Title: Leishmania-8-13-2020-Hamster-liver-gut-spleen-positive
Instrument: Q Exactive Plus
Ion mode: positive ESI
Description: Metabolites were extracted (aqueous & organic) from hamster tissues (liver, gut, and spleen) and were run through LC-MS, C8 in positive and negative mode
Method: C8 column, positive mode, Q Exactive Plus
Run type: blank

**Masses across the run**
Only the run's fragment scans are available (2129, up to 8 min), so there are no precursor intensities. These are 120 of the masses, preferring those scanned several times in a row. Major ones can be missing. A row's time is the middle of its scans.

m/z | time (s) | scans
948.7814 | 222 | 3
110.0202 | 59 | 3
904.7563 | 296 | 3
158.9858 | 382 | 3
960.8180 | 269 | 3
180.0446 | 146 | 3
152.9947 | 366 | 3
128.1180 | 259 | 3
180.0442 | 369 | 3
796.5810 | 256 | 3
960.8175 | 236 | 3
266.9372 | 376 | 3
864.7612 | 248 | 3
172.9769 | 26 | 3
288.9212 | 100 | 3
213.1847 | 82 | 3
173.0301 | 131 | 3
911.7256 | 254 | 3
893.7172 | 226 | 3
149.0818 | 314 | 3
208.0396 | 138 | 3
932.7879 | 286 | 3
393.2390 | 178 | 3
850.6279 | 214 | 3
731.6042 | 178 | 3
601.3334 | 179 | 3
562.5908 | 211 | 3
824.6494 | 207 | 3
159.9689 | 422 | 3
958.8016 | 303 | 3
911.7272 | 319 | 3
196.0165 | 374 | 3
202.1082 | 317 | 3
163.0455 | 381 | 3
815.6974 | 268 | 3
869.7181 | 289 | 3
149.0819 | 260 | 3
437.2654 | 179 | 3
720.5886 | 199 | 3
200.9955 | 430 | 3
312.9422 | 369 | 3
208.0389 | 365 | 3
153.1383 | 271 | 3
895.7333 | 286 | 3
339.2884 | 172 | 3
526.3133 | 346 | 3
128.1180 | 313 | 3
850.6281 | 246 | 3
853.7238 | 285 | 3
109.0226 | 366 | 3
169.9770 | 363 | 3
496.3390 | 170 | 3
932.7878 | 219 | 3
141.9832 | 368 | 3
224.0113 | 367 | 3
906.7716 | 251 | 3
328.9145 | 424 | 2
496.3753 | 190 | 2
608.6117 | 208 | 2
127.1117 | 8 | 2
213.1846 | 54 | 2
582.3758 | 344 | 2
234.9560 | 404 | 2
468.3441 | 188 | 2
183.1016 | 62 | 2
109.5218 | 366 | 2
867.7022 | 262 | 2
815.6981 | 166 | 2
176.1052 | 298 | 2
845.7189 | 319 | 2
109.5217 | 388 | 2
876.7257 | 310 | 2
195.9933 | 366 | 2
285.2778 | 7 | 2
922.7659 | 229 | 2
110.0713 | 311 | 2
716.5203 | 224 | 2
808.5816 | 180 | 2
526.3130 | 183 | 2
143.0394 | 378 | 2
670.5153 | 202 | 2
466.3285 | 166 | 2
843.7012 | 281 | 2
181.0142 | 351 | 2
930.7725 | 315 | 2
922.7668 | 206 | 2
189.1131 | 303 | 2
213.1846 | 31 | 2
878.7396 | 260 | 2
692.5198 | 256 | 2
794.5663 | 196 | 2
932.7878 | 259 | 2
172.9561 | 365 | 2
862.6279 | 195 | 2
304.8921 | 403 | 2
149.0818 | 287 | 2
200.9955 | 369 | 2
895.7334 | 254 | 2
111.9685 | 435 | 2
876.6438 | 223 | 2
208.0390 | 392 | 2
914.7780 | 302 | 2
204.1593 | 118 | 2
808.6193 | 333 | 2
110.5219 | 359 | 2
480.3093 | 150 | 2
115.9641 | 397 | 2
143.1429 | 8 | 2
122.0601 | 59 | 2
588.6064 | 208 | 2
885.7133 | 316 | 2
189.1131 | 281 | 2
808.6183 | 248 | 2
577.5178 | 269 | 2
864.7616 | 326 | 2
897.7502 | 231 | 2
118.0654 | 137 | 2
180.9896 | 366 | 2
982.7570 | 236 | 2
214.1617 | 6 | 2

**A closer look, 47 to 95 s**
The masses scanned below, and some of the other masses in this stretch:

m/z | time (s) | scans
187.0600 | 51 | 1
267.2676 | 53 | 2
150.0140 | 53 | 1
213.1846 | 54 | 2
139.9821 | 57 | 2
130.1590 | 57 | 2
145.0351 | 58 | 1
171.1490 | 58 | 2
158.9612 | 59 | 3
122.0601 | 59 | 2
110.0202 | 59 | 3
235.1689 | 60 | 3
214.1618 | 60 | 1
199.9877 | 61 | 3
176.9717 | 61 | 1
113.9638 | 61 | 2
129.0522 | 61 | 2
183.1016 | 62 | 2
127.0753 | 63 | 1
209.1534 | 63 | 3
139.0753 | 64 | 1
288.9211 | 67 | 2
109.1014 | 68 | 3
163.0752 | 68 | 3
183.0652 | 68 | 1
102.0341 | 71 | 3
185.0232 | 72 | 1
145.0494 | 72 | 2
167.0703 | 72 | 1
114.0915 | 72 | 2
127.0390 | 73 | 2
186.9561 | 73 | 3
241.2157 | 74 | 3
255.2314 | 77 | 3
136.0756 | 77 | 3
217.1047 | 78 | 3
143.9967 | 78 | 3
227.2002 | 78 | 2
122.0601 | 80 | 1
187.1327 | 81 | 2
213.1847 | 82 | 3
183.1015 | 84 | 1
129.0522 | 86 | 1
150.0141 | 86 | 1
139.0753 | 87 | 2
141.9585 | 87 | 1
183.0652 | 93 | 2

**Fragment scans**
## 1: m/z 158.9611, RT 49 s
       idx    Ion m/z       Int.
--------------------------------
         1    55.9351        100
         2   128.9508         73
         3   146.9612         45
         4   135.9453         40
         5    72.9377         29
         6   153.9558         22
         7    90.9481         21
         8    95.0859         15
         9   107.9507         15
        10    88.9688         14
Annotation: Likely inorganic or metal-containing ion.

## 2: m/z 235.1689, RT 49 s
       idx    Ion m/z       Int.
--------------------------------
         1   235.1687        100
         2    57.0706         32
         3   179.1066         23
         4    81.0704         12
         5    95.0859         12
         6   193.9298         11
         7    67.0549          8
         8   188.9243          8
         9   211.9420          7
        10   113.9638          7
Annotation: Ion C15H23O2+, likely [M+H]+ of C15H22O2; structure open.
Structure candidates for C15H22O2 [M+H]+, most likely first:
- 3,5-Ditert-butyl-4-hydroxybenzaldehyde, CC(C)(C)c1cc(C=O)cc(C(C)(C)C)c1O 17%
- 3,5-Di-tert-butylsalicylaldehyde, CC(C)(C)c1cc(C=O)c(O)c(C(C)(C)C)c1 13%
- 3,5-Di-tert-butylbenzoic acid, CC(C)(C)c1cc(C(=O)O)cc(C(C)(C)C)c1 4%
- something else 66%
Annotated peaks:
- m/z 57.0706 C4H9+
- m/z 67.0549 C5H7+
- m/z 81.0704 C6H9+
- m/z 95.0859 C7H11+
- m/z 179.1066 C11H15O2+
- m/z 235.1687 C15H23O2+ (precursor)

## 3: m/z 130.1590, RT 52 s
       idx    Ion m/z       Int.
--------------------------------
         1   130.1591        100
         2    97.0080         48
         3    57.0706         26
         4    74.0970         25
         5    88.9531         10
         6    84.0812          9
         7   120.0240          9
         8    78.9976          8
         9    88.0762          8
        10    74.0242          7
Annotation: Best ion formula, uncertain: C8H20N+.

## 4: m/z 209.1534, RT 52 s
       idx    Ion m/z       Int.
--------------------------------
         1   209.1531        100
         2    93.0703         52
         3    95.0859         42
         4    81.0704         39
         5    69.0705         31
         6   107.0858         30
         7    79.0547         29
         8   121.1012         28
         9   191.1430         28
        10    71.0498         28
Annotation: Composition C13H21O2+; not identified further.
Annotated peaks:
- m/z 69.0705 C5H9+
- m/z 71.0498 C4H7O+
- m/z 79.0547 C6H7+
- m/z 81.0704 C6H9+
- m/z 93.0703 C7H9+
- m/z 95.0859 C7H11+
- m/z 107.0858 C8H11+
- m/z 121.1012 C9H13+
- m/z 191.1430 C13H19O+
- m/z 209.1531 C13H21O2+ (precursor)

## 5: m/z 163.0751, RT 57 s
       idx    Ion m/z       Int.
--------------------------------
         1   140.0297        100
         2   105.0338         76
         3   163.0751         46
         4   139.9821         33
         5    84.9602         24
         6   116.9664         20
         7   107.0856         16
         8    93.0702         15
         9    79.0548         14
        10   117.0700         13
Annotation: Ion C10H11O2+, likely [M+H]+ of C10H10O2; structure open.

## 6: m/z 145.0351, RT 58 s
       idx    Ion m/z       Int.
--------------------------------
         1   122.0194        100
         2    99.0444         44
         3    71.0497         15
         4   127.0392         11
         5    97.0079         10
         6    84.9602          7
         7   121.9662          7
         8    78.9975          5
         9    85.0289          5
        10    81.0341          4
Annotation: No confident match or formula.

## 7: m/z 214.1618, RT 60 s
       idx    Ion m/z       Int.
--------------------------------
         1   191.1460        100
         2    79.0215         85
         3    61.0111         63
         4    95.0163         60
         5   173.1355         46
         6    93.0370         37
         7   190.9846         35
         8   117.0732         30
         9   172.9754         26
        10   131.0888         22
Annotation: Unknown.

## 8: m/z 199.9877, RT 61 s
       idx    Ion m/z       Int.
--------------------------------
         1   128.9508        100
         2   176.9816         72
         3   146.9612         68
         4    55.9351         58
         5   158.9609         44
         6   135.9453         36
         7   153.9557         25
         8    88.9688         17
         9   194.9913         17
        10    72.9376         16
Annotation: Likely inorganic or metal-containing ion.

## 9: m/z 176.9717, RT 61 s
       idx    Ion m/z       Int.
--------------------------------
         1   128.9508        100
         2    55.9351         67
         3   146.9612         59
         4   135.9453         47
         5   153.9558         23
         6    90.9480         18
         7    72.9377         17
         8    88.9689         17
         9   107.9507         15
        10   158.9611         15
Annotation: Likely inorganic or metal-containing ion.

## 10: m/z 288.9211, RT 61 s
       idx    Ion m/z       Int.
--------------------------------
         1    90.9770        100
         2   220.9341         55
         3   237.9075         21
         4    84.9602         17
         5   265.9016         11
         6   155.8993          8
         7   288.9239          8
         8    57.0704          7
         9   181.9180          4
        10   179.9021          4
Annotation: Likely inorganic or metal-containing ion.

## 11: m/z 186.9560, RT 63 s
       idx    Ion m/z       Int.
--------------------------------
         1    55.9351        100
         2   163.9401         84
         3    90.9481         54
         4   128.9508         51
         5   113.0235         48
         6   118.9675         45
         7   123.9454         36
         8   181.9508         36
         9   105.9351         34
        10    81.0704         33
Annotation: Likely inorganic or metal-containing ion.

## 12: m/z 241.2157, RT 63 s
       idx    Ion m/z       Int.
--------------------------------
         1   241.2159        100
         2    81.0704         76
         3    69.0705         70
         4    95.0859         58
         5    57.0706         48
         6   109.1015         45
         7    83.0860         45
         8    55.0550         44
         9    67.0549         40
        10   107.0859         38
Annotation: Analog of FA 14:1; mass difference +14.0157, +CH2. Likely C15H28O2, observed as [M+H]+. Likely change: one more CH2 (methylated form or homolog). Treat the relationship as a lead only.
Annotated peaks:
- m/z 55.0550 C4H7+
- m/z 57.0706 C4H9+
- m/z 67.0549 C5H7+
- m/z 69.0705 C5H9+
- m/z 81.0704 C6H9+
- m/z 83.0860 C6H11+
- m/z 95.0859 C7H11+
- m/z 107.0859 C8H11+
- m/z 109.1015 C8H13+
- m/z 241.2159 C15H29O2+ (precursor)

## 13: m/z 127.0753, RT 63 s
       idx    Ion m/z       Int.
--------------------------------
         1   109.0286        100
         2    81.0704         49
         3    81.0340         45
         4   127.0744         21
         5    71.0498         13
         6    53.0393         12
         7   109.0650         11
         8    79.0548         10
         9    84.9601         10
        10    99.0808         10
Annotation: Composition C7H11O2+; not identified further.
Annotated peaks:
- m/z 53.0393 C4H5+
- m/z 71.0498 C4H7O+
- m/z 79.0548 C6H7+
- m/z 81.0340 C5H5O+
- m/z 81.0704 C6H9+
- m/z 99.0808 C6H11O+
- m/z 109.0650 C7H9O+
- m/z 127.0744 C7H11O2+ (precursor)

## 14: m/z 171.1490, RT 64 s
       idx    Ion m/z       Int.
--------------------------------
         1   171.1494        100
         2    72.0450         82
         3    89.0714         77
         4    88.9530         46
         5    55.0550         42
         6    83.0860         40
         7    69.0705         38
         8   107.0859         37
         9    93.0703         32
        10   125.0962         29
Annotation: Ion C9H19N2O+, likely [M+H]+ of C9H18N2O; structure open.
Structure candidates for C9H18N2O [M+H]+, most likely first:
- 3-Cyclohexyl-1,1-dimethylurea, CN(C)C(=O)NC1CCCCC1 26%
- something else 74%
Annotated peaks:
- m/z 55.0550 C4H7+
- m/z 69.0705 C5H9+
- m/z 72.0450 C3H6NO+
- m/z 83.0860 C6H11+
- m/z 89.0714 C3H9N2O+
- m/z 93.0703 C7H9+
- m/z 107.0859 C8H11+
- m/z 125.0962 C8H13O+
- m/z 171.1494 C9H19N2O+ (precursor)

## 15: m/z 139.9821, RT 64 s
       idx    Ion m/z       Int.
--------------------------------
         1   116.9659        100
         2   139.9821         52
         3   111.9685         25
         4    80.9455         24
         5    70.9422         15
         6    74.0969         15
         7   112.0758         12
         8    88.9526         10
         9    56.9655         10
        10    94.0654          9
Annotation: Likely inorganic or metal-containing ion.

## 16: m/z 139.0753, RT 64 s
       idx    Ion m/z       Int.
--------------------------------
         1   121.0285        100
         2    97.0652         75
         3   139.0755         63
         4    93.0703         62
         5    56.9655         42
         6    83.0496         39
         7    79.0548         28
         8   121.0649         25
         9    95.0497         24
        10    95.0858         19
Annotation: Composition C8H11O2+; not identified further.
Annotated peaks:
- m/z 79.0548 C6H7+
- m/z 83.0496 C5H7O+
- m/z 93.0703 C7H9+
- m/z 95.0497 C6H7O+
- m/z 95.0858 C7H11+
- m/z 97.0652 C6H9O+
- m/z 121.0649 C8H9O+
- m/z 139.0755 C8H11O2+ (precursor)

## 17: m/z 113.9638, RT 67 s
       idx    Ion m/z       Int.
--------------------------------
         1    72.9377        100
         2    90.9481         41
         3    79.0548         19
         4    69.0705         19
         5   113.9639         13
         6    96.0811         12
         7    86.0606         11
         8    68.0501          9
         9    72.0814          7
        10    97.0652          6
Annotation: Probably not a sample metabolite as such: iron adduct ion, FeC2H4NO+.

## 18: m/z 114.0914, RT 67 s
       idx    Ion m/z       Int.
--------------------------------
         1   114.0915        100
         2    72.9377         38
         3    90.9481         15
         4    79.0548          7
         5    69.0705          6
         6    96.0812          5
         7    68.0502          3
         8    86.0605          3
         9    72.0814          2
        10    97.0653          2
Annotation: Ion C6H12NO+, likely [M+H]+ of C6H11NO; structure open.

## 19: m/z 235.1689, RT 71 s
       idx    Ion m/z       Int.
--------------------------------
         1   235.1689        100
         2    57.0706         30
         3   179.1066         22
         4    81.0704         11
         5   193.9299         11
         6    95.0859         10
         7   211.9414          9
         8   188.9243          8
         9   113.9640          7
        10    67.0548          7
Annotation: Ion C15H23O2+, likely [M+H]+ of C15H22O2; structure open.
Structure candidates for C15H22O2 [M+H]+, most likely first:
- 3,5-Ditert-butyl-4-hydroxybenzaldehyde, CC(C)(C)c1cc(C=O)cc(C(C)(C)C)c1O 17%
- 3,5-Di-tert-butylsalicylaldehyde, CC(C)(C)c1cc(C=O)c(O)c(C(C)(C)C)c1 13%
- 3,5-Di-tert-butylbenzoic acid, CC(C)(C)c1cc(C(=O)O)cc(C(C)(C)C)c1 4%
- something else 66%
Annotated peaks:
- m/z 57.0706 C4H9+
- m/z 67.0548 C5H7+
- m/z 81.0704 C6H9+
- m/z 95.0859 C7H11+
- m/z 179.1066 C11H15O2+
- m/z 235.1689 C15H23O2+ (precursor)

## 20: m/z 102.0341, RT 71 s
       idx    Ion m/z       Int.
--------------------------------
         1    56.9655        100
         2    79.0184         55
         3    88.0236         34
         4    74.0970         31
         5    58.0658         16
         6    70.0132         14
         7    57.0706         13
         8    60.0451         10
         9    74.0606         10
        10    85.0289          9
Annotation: No annotation.

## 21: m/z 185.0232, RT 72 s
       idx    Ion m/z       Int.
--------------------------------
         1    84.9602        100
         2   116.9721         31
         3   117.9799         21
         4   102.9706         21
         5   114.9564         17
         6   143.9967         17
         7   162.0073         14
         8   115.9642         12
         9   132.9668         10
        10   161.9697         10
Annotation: Likely inorganic or metal-containing ion.

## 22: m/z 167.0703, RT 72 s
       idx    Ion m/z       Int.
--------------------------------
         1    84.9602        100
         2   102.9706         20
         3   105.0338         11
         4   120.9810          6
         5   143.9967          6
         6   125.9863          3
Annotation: Composition C9H11O3+; not identified further. Some main peaks are unassigned, so the spectrum may be mixed.

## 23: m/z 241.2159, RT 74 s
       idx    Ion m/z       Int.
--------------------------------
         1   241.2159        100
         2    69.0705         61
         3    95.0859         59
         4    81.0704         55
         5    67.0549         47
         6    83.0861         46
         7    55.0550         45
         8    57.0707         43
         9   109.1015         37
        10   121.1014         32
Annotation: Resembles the [M+H]+ spectrum of FA 16:1 (m/z 255.2319); the precursor differs by -CH2. That gives C15H28O2 ([M+H]+). Suggests one CH2 fewer (demethylated form or lower homolog). The scaffold is a hypothesis.
Annotated peaks:
- m/z 55.0550 C4H7+
- m/z 57.0707 C4H9+
- m/z 67.0549 C5H7+
- m/z 69.0705 C5H9+
- m/z 81.0704 C6H9+
- m/z 83.0861 C6H11+
- m/z 95.0859 C7H11+
- m/z 109.1015 C8H13+
- m/z 121.1014 C9H13+
- m/z 241.2159 C15H29O2+ (precursor)

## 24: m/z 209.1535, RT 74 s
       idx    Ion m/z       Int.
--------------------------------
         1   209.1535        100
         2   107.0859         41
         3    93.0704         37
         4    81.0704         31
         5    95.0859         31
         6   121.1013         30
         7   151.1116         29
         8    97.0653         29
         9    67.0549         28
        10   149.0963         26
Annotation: Composition C13H21O2+; not identified further.
Annotated peaks:
- m/z 67.0549 C5H7+
- m/z 81.0704 C6H9+
- m/z 93.0704 C7H9+
- m/z 95.0859 C7H11+
- m/z 97.0653 C6H9O+
- m/z 107.0859 C8H11+
- m/z 121.1013 C9H13+
- m/z 149.0963 C10H13O+
- m/z 151.1116 C10H15O+
- m/z 209.1535 C13H21O2+ (precursor)

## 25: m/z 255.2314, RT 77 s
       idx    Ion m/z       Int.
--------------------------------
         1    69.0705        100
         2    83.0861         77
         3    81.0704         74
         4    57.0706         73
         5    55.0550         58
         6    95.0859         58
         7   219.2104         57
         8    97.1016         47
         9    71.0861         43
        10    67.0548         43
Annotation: Composition C16H31O2+; not identified further.
Annotated peaks:
- m/z 55.0550 C4H7+
- m/z 57.0706 C4H9+
- m/z 67.0548 C5H7+
- m/z 69.0705 C5H9+
- m/z 71.0861 C5H11+
- m/z 81.0704 C6H9+
- m/z 83.0861 C6H11+
- m/z 95.0859 C7H11+
- m/z 97.1016 C7H13+
- m/z 219.2104 C16H27+

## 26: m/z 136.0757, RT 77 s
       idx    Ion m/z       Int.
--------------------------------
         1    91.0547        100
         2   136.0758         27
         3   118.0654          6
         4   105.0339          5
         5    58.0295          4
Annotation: Composition C8H10NO+; not identified further. Class: Benzene and substituted derivatives.
Annotated peaks:
- m/z 91.0547 C7H7+
- m/z 105.0339 C7H5O+
- m/z 118.0654 C8H8N+
- m/z 136.0758 C8H10NO+ (precursor)

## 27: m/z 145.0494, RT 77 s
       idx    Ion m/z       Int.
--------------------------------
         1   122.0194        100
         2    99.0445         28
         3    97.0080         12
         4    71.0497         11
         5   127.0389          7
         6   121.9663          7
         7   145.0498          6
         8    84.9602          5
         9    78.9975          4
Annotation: Composition C6H9O4+; not identified further. Some main peaks are unassigned, so the spectrum may be mixed.

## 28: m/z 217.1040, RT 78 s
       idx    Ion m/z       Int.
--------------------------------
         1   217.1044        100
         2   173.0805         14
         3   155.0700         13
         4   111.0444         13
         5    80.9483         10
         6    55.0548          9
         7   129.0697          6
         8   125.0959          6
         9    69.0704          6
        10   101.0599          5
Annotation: Best ion formula, uncertain: C8H18NaO5+. The call may need more than this one scan.
Annotated peaks:
- m/z 55.0548 C4H7+
- m/z 69.0704 C5H9+
- m/z 101.0599 C5H9O2+
- m/z 111.0444 C6H7O2+
- m/z 125.0959 C8H13O+
- m/z 217.1044 C8H18NaO5+ (precursor)

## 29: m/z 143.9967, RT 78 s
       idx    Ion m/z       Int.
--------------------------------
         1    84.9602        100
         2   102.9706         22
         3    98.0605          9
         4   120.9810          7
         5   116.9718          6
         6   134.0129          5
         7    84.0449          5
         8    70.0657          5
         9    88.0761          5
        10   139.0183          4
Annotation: Probably not a sample metabolite as such: calcium adduct ion, CaC4H5N2Na+.

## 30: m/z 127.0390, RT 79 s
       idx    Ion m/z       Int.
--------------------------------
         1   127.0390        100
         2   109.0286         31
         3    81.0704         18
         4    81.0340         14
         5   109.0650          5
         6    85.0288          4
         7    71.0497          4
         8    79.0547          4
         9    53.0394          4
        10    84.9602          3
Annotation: Composition C6H7O3+; not identified further.
Annotated peaks:
- m/z 53.0394 C4H5+
- m/z 71.0497 C4H7O+
- m/z 81.0340 C5H5O+
- m/z 85.0288 C4H5O2+
- m/z 109.0286 C6H5O2+
- m/z 127.0390 C6H7O3+ (precursor)

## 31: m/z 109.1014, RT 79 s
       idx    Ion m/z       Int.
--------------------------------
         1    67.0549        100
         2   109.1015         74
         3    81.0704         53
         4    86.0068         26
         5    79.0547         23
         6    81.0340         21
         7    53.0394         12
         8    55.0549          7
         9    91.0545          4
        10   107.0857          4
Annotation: Composition C8H13+; not identified further.
Annotated peaks:
- m/z 53.0394 C4H5+
- m/z 55.0549 C4H7+
- m/z 67.0549 C5H7+
- m/z 79.0547 C6H7+
- m/z 81.0704 C6H9+
- m/z 109.1015 C8H13+ (precursor)

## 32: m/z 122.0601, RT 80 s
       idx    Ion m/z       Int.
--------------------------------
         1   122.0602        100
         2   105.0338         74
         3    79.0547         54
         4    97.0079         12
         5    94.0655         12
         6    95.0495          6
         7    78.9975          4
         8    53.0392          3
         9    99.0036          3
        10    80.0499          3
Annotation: Composition C7H8NO+; not identified further.
Annotated peaks:
- m/z 53.0392 C4H5+
- m/z 79.0547 C6H7+
- m/z 80.0499 C5H6N+
- m/z 94.0655 C6H8N+
- m/z 95.0495 C6H7O+
- m/z 105.0338 C7H5O+
- m/z 122.0602 C7H8NO+ (precursor)

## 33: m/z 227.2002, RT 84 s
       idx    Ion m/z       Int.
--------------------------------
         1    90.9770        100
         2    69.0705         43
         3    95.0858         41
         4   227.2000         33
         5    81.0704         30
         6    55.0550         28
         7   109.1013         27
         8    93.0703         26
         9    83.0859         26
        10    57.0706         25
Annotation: Ion C14H27O2+, likely [M+H]+ of C14H26O2; structure open.
Annotated peaks:
- m/z 55.0550 C4H7+
- m/z 57.0706 C4H9+
- m/z 69.0705 C5H9+
- m/z 81.0704 C6H9+
- m/z 83.0859 C6H11+
- m/z 93.0703 C7H9+
- m/z 95.0858 C7H11+
- m/z 109.1013 C8H13+
- m/z 227.2000 C14H27O2+ (precursor)

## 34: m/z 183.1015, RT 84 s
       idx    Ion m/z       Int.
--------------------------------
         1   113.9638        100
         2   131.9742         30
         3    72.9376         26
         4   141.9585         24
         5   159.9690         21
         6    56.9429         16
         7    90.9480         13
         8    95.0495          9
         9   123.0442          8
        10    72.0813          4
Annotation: Likely inorganic or metal-containing ion.

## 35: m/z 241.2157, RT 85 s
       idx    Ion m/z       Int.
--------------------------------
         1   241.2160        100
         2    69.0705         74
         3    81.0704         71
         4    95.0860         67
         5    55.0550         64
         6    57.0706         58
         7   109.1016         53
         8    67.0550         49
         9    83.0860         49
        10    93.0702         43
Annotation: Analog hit: FA 14:1 | [M+H]+ | delta +14.0157 | +CH2. So [M+H]+ of C15H28O2. Most simply one more CH2 (methylated form or homolog), position undetermined. The link is tentative.
Annotated peaks:
- m/z 55.0550 C4H7+
- m/z 57.0706 C4H9+
- m/z 67.0550 C5H7+
- m/z 69.0705 C5H9+
- m/z 81.0704 C6H9+
- m/z 83.0860 C6H11+
- m/z 93.0702 C7H9+
- m/z 95.0860 C7H11+
- m/z 109.1016 C8H13+
- m/z 241.2160 C15H29O2+ (precursor)

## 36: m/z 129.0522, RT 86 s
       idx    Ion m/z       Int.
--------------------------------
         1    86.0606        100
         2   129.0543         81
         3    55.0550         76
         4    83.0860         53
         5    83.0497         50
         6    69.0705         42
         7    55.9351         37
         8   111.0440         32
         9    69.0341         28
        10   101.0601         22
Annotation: Not annotated.

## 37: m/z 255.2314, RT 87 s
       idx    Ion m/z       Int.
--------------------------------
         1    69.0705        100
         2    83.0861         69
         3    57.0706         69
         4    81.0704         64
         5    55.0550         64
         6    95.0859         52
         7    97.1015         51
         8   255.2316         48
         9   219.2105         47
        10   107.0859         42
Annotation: Composition C16H31O2+; not identified further.
Annotated peaks:
- m/z 55.0550 C4H7+
- m/z 57.0706 C4H9+
- m/z 69.0705 C5H9+
- m/z 81.0704 C6H9+
- m/z 83.0861 C6H11+
- m/z 95.0859 C7H11+
- m/z 97.1015 C7H13+
- m/z 107.0859 C8H11+
- m/z 219.2105 C16H27+
- m/z 255.2316 C16H31O2+ (precursor)

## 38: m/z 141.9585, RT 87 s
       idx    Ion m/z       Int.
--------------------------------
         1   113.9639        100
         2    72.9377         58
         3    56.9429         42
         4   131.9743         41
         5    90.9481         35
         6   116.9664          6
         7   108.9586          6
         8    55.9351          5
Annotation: Likely inorganic or metal-containing ion.

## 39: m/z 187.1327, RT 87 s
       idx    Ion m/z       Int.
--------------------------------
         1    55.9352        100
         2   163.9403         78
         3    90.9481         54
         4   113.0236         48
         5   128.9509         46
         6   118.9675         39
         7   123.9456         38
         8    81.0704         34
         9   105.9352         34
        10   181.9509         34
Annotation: Ion C10H19O3+, likely [M+H]+ of C10H18O3; structure open. Some main peaks are unassigned, so the spectrum may be mixed.

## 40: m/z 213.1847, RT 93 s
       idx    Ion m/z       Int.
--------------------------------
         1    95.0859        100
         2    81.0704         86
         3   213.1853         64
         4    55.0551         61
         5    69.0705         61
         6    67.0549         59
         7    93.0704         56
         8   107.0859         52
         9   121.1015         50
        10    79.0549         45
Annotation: Ion C13H25O2+, likely [M+H]+ of C13H24O2; structure open.
Annotated peaks:
- m/z 55.0551 C4H7+
- m/z 67.0549 C5H7+
- m/z 69.0705 C5H9+
- m/z 79.0549 C6H7+
- m/z 81.0704 C6H9+
- m/z 93.0704 C7H9+
- m/z 95.0859 C7H11+
- m/z 107.0859 C8H11+
- m/z 213.1853 C13H25O2+ (precursor)

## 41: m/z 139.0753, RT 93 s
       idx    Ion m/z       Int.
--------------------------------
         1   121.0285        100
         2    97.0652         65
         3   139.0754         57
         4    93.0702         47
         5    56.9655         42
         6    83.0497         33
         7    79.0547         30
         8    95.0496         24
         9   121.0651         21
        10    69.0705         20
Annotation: Composition C8H11O2+; not identified further.
Annotated peaks:
- m/z 69.0705 C5H9+
- m/z 79.0547 C6H7+
- m/z 83.0497 C5H7O+
- m/z 93.0702 C7H9+
- m/z 95.0496 C6H7O+
- m/z 97.0652 C6H9O+
- m/z 121.0651 C8H9O+
- m/z 139.0754 C8H11O2+ (precursor)

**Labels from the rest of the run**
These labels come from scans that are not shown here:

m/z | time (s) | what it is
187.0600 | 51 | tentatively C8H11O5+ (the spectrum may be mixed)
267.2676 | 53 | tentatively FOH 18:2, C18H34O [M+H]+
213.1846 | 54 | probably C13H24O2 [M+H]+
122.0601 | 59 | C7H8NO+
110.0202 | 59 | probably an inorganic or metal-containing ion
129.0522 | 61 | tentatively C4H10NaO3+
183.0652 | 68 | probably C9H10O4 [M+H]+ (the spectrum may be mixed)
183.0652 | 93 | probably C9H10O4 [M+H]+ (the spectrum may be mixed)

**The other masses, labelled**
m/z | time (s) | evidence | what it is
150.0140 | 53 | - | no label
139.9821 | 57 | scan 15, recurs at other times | probably an inorganic or metal-containing ion (perhaps background, or a peak's tail)
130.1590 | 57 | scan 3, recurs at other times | tentatively C8H20N+ (perhaps background, or a peak's tail)
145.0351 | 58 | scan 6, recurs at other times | no label (perhaps background, or a peak's tail)
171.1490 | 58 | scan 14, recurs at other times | probably C9H18N2O [M+H]+ (perhaps background, or a peak's tail)
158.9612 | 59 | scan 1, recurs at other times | probably an inorganic or metal-containing ion (perhaps background, or a peak's tail)
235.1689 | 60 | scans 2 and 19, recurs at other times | probably C15H22O2 [M+H]+ (perhaps background, or a peak's tail)
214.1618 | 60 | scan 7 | no label
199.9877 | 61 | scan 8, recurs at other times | probably an inorganic or metal-containing ion (perhaps background, or a peak's tail)
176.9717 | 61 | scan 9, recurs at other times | probably an inorganic or metal-containing ion (perhaps background, or a peak's tail)
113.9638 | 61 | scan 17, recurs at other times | probably an iron adduct ion (perhaps background, or a peak's tail)
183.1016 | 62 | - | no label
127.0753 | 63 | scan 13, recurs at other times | C7H11O2+ (perhaps background, or a peak's tail)
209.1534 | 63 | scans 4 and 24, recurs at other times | C13H21O2+ (perhaps background, or a peak's tail)
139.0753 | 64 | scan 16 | C8H11O2+
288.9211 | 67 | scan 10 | probably an inorganic or metal-containing ion
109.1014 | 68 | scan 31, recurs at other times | C8H13+ (perhaps background, or a peak's tail)
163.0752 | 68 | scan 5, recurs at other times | probably C10H10O2 [M+H]+ (perhaps background, or a peak's tail)
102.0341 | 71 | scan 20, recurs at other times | no label (perhaps background, or a peak's tail)
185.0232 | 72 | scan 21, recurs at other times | probably an inorganic or metal-containing ion (perhaps background, or a peak's tail)
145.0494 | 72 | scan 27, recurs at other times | probably C6H9O4+ (the spectrum may be mixed) (perhaps background, or a peak's tail)
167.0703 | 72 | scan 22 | probably C9H11O3+ (the spectrum may be mixed)
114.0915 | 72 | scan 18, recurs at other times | probably C6H11NO [M+H]+ (perhaps background, or a peak's tail)
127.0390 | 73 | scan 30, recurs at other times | C6H7O3+ (perhaps background, or a peak's tail)
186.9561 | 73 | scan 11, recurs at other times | probably an inorganic or metal-containing ion (perhaps background, or a peak's tail)
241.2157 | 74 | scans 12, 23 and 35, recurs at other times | probably C15H28O2 [M+H]+ (perhaps background, or a peak's tail)
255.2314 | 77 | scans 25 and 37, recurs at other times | C16H31O2+ (perhaps background, or a peak's tail)
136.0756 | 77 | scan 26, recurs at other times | C8H10NO+ (perhaps background, or a peak's tail)
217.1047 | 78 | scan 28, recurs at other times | tentatively C8H18NaO5+ (perhaps background, or a peak's tail)
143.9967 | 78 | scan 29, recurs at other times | probably a calcium adduct ion (perhaps background, or a peak's tail)
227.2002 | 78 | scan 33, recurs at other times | probably C14H26O2 [M+H]+ (perhaps background, or a peak's tail)
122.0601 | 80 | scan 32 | C7H8NO+
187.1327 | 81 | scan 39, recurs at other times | probably C10H18O3 [M+H]+ (the spectrum may be mixed) (perhaps background, or a peak's tail)
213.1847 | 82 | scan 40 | probably C13H24O2 [M+H]+
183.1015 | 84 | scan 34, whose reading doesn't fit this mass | no label
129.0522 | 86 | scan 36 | no label
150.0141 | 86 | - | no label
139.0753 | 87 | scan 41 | C8H11O2+
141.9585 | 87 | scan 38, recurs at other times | probably an inorganic or metal-containing ion (perhaps background, or a peak's tail)